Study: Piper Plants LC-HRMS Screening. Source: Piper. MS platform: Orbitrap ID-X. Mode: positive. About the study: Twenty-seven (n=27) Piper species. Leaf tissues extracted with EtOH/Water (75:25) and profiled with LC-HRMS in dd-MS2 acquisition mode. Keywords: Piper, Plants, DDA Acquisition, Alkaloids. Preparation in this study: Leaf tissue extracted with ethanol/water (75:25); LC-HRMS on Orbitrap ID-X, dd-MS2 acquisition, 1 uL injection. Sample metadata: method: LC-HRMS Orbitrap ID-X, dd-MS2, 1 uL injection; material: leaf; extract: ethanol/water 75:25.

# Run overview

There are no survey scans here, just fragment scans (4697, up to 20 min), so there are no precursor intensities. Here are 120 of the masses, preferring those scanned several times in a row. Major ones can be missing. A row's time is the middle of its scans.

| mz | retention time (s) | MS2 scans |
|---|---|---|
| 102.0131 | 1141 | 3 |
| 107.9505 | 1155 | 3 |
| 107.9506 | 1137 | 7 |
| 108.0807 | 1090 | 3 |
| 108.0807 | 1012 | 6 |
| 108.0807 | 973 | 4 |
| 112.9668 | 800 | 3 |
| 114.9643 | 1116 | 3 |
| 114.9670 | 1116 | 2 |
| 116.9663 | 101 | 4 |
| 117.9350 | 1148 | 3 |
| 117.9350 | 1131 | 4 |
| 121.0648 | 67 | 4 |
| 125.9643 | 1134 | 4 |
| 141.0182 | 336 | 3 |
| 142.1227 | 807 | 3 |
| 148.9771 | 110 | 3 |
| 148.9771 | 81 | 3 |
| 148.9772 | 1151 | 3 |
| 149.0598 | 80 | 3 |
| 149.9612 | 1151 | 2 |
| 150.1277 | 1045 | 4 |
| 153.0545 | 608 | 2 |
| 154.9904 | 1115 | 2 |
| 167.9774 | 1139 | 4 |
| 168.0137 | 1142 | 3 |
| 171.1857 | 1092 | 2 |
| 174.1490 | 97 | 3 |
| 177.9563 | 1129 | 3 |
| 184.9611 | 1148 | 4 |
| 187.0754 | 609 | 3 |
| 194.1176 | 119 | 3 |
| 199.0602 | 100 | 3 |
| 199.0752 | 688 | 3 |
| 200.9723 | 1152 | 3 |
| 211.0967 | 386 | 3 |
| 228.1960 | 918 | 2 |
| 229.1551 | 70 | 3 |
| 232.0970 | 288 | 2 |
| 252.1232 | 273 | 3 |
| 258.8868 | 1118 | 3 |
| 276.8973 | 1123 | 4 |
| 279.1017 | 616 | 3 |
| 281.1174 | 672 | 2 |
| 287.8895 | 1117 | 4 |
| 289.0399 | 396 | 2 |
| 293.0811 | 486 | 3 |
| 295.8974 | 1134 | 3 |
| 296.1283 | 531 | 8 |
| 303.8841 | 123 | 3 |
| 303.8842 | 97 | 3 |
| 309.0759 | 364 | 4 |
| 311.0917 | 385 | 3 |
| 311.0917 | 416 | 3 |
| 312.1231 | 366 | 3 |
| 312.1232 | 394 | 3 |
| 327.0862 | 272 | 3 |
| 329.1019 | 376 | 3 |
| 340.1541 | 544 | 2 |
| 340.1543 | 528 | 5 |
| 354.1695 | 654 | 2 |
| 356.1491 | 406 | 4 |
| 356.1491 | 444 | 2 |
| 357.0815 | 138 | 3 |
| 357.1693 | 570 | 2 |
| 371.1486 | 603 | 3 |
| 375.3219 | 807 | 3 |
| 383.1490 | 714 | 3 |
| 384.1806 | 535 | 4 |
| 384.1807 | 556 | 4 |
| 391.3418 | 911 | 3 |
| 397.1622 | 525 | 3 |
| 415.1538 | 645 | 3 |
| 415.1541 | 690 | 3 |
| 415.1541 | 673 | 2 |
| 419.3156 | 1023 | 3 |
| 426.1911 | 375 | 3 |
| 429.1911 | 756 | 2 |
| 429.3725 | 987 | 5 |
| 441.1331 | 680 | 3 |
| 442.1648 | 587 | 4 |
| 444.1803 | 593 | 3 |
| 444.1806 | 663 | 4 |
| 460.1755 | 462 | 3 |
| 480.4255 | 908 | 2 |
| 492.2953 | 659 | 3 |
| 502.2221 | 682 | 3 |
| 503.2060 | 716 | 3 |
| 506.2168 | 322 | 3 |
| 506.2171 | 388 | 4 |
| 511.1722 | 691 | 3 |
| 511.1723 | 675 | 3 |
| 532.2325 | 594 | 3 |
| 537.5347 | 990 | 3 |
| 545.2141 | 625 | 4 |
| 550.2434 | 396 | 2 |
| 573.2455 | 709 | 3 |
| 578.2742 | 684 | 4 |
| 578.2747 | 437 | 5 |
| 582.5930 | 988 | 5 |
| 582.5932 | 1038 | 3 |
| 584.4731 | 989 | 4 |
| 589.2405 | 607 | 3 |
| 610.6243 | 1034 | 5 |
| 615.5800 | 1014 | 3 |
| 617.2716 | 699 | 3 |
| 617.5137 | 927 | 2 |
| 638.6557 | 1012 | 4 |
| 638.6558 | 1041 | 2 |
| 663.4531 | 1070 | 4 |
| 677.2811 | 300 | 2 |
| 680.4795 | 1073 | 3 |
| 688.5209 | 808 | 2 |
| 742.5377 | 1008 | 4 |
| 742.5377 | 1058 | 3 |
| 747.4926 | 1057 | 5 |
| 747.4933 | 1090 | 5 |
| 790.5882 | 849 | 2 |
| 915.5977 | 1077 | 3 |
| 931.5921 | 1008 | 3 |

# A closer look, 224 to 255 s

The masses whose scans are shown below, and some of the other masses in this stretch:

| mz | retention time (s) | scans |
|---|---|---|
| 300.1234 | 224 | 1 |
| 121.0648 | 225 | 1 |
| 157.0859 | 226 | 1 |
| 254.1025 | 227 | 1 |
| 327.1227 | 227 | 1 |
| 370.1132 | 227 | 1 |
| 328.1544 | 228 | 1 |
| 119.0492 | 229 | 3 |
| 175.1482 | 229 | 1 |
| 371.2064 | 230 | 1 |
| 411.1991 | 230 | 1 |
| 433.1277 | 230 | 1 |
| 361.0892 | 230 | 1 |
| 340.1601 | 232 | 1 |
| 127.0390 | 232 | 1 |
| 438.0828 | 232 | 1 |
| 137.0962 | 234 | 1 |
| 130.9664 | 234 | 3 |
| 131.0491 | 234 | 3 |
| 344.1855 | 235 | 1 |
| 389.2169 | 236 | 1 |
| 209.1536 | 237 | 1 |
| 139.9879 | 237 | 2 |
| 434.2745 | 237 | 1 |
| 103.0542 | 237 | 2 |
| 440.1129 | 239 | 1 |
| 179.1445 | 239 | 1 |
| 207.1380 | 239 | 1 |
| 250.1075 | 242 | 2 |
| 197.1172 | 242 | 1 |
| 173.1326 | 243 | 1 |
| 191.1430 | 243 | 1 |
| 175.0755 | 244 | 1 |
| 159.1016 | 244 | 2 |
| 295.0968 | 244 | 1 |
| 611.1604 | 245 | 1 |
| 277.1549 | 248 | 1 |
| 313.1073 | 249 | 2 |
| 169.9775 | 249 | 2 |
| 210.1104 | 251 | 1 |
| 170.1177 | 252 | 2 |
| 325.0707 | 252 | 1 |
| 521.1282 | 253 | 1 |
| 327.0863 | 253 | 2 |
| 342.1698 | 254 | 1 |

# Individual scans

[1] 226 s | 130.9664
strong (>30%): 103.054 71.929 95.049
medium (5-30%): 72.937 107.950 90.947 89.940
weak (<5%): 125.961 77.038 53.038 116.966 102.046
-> Reads as inorganic or metal-containing ion. A better scan would help confirm this.

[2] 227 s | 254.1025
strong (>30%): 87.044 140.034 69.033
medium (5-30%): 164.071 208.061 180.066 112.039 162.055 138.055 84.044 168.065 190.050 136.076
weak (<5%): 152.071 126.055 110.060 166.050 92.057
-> The ion is C12H16NO5+.

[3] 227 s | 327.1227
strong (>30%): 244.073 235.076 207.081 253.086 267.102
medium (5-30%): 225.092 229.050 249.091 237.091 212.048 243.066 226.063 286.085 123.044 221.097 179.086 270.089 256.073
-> The ion is C19H19O5+.

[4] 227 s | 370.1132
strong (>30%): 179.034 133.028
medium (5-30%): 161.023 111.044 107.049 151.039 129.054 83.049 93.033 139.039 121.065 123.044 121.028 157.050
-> The ion is C16H20NO9+.

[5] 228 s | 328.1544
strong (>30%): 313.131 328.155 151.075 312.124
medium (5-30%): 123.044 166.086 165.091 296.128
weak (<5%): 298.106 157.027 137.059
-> The ion is C19H22NO4+.

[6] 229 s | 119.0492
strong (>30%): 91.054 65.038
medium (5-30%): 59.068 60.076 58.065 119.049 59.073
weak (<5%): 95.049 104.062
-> Losses from the precursor: CO to 91.054. The ion is C8H7O+.

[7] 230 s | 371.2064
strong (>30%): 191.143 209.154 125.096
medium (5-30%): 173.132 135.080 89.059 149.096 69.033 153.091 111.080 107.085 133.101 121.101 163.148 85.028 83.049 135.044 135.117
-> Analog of icariside B5 (CC1=CC(=O)CC(C)(C)C1(O)CCC(C)OC1OC(CO)C(O)C(O)C1O); mass difference -18.0106, -H2O. Ion formula C19H31O7+. Probably water lost: an anhydro form, or an in-source dehydration ion of the same compound; the site is not known. The scaffold is a hypothesis.

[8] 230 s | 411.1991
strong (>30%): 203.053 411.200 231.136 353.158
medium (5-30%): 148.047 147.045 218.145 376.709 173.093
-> Ion C19H32NaO8+, likely [M+Na]+ of C19H32O8; structure open.
Structure candidates for C19H32O8 [M+Na]+, most likely first: CC(=O)CC(O)C1=C(C)CC(OC2OC(CO)C(O)C(O)C2O)CC1(C)C (in silico), p=6% | CC(=O)CCC1=C(C)C(OC2OC(CO)C(O)C(O)C2O)C(O)CC1(C)C, p=3% | Rehmaionoside C, CC(=O)C=CC1(O)C(C)(C)CCCC1(C)OC1OC(CO)C(O)C(O)C1O, p=3% | other, p=88%

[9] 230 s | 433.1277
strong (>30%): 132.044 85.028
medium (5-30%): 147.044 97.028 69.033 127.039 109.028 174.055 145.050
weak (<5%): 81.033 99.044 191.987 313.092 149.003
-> Low-mass fragments fit 127.039 C6H7O3+, 109.028 C6H5O2+, 97.028 C5H5O2+, 85.028 C4H5O2+, 69.033 C4H5O+. Ranked ion formulas (unconfirmed): C17H25N2O9S+, score 0.79.

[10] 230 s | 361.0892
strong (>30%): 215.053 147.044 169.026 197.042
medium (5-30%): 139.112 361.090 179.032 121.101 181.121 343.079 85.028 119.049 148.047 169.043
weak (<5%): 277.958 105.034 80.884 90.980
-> Tentatively 4-P-Coumaroylquinic acid, O=C(C=Cc1ccc(O)cc1)OC1C(O)CC(O)(C(=O)O)CC1O or a related isomer (C16H18O8, [M+Na]+).

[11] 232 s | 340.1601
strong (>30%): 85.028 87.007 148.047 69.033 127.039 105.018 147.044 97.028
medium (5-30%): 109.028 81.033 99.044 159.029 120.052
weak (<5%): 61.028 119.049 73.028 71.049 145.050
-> Ion C13H26NO9+, likely [M+NH4]+ of C13H22O9; structure open.
Structure candidates for C13H22O9 [M+NH4]+, most likely first: CCCCOC1OC(COC(=O)CC(=O)O)C(O)C(O)C1O (in silico), p=11% | CC(C)COC1OC(COC(=O)CC(=O)O)C(O)C(O)C1O (in silico), p=3% | other, p=86%

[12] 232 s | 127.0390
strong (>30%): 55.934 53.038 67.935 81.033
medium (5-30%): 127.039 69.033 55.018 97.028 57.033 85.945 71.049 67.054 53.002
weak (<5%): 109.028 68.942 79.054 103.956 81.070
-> Losses from the precursor: CH2O to 97.028, CH2O2 to 81.033, C2H2O3 to 53.038. The ion is C6H7O3+.

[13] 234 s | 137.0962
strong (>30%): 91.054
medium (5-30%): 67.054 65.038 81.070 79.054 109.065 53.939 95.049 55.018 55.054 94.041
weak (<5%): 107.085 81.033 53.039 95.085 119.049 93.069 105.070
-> Ion C9H13O+, likely [M+H]+ of C9H12O; structure open.
Structure candidates for C9H12O [M+H]+, most likely first: 1-Phenyl-1-propanol, CCC(O)c1ccccc1, p=10% | (Ethoxymethyl)benzene, CCOCc1ccccc1, p=6% | other, p=84%

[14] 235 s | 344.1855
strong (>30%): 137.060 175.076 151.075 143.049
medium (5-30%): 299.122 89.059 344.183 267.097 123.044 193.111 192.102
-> Ion C20H26NO4+, likely [M]+ of C20H26NO4; structure open.
Structure candidates for C20H26NO4 [M]+, most likely first: COc1cc(CC2c3cc(O)c(OC)cc3CC[N+]2(C)C)ccc1O, p=6% | Tembetarine, COc1ccc(CC2c3cc(O)c(OC)cc3CC[N+]2(C)C)cc1O, p=5% | COc1ccc(CC2c3cc(OC)c(O)cc3CC[N+]2(C)C)cc1O, p=4% | other, p=85%

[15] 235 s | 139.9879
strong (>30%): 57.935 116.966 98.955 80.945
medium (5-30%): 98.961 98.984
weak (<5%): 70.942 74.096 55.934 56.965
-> Reads as inorganic or metal-containing ion.

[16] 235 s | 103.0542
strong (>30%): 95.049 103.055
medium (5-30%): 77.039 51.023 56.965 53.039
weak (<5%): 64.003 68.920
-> The ion is C8H7+. Some main peaks are unassigned, so the spectrum may be mixed.

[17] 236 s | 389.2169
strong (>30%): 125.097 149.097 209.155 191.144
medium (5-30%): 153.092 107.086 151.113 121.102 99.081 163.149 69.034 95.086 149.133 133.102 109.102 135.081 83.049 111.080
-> Ion formula probably C19H33O8+. This ion alone may not settle the call.

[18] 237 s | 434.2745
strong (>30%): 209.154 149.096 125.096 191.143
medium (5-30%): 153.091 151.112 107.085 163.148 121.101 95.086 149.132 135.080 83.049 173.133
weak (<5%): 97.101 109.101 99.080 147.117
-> Ion C21H40NO8+, likely [M+NH4]+ of C21H36O8; structure open.

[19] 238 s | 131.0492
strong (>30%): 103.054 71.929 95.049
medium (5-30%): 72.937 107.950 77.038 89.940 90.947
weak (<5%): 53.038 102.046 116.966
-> Losses from the precursor: CO to 103.054. The ion is C9H7O+.

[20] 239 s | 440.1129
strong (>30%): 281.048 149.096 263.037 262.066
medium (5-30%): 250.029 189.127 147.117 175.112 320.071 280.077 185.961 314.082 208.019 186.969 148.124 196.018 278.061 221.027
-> Losses from the precursor: C6H10O5 to 278.061. Low-mass fragments fit 149.096 C10H13O+, 147.117 C11H15+. Ranked ion formulas (unconfirmed): C18H22N3O8S+, score 0.13.

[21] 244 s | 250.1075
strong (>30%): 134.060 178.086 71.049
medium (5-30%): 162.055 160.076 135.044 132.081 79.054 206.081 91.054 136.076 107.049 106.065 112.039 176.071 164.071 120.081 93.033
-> The ion is C13H16NO4+.

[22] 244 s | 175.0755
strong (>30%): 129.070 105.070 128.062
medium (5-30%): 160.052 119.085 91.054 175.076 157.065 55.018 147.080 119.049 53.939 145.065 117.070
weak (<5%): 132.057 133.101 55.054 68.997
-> The ion is C11H11O2+.

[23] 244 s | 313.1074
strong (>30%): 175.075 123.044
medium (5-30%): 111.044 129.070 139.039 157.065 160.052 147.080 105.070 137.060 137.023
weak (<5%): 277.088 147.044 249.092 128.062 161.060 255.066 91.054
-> Ion formula probably C18H17O5+.

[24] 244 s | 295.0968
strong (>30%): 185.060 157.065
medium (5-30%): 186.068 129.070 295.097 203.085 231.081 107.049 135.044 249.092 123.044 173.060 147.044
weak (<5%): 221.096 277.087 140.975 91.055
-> The ion is C18H15O4+.

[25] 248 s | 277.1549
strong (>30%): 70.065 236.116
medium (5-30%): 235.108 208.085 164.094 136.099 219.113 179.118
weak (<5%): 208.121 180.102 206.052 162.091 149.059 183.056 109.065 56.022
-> Losses from the precursor: C3H6 to 235.108. Ion C15H21N2O3+, likely [M+H]+ of C15H20N2O3; structure open. A better scan would help confirm this.
Structure candidates for C15H20N2O3 [M+H]+, most likely first: NCCCCCNC(=O)C=Cc1ccc2c(c1)OCO2 (in silico), p=12% | other, p=88%

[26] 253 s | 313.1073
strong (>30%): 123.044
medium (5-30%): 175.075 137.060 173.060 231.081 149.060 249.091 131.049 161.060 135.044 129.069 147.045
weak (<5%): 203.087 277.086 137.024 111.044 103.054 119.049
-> Ion C18H17O5+, likely [M+H]+ of C18H16O5; structure open.

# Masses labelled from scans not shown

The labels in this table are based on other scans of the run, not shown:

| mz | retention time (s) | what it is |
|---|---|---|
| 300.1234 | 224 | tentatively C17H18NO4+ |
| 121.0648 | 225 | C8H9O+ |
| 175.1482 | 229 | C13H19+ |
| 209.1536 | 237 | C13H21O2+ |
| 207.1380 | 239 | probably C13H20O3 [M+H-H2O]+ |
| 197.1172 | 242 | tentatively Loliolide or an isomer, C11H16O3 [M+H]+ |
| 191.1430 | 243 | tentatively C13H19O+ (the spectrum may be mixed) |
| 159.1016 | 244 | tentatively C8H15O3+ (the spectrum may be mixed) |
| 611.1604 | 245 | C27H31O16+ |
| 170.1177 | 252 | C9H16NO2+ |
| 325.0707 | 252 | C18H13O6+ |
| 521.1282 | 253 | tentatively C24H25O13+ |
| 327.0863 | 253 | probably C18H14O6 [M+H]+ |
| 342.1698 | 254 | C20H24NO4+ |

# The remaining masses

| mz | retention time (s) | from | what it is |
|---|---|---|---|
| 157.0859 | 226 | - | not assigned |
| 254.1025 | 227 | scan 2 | C12H16NO5+ |
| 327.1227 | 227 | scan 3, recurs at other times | C19H19O5+ (perhaps background, or a peak's tail) |
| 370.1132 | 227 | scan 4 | C16H20NO9+ |
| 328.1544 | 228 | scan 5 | probably C19H22NO4+ |
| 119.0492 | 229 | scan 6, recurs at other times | C8H7O+ (perhaps background, or a peak's tail) |
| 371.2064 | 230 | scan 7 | C19H31O7+ |
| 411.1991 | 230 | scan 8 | probably C19H32O8 [M+Na]+ |
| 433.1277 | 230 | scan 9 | not assigned |
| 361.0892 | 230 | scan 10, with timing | tentatively 4-P-Coumaroylquinic acid or an isomer, C16H18O8 [M+Na]+, though it may just be [M+K]+ of the molecule that gives 340.1601 (C13H22O9) |
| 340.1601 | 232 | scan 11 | probably C13H22O9 [M+NH4]+ |
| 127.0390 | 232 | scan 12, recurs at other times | probably C6H7O3+ (perhaps background, or a peak's tail) |
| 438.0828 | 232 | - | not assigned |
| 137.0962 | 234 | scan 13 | probably C9H12O [M+H]+ |
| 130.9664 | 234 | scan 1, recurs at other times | probably an inorganic or metal-containing ion (perhaps background, or a peak's tail) |
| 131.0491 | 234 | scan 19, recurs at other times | probably C9H7O+ (perhaps background, or a peak's tail) |
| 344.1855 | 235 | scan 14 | probably C20H26NO4 [M]+ |
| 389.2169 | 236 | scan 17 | tentatively C19H33O8+ |
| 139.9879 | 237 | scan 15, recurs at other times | probably an inorganic or metal-containing ion (perhaps background, or a peak's tail) |
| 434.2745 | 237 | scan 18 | probably C21H36O8 [M+NH4]+ |
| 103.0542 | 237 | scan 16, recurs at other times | probably C8H7+ (the spectrum may be mixed) (perhaps background, or a peak's tail) |
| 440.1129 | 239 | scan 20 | not assigned |
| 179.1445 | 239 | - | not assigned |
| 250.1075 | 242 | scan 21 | C13H16NO4+ |
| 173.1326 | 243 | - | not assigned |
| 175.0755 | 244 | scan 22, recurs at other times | C11H11O2+ (perhaps background, or a peak's tail) |
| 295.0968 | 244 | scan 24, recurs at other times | C18H15O4+ (perhaps background, or a peak's tail) |
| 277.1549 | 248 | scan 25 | probably C15H20N2O3 [M+H]+ |
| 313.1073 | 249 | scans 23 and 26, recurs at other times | probably C18H16O5 [M+H]+ (perhaps background, or a peak's tail) |
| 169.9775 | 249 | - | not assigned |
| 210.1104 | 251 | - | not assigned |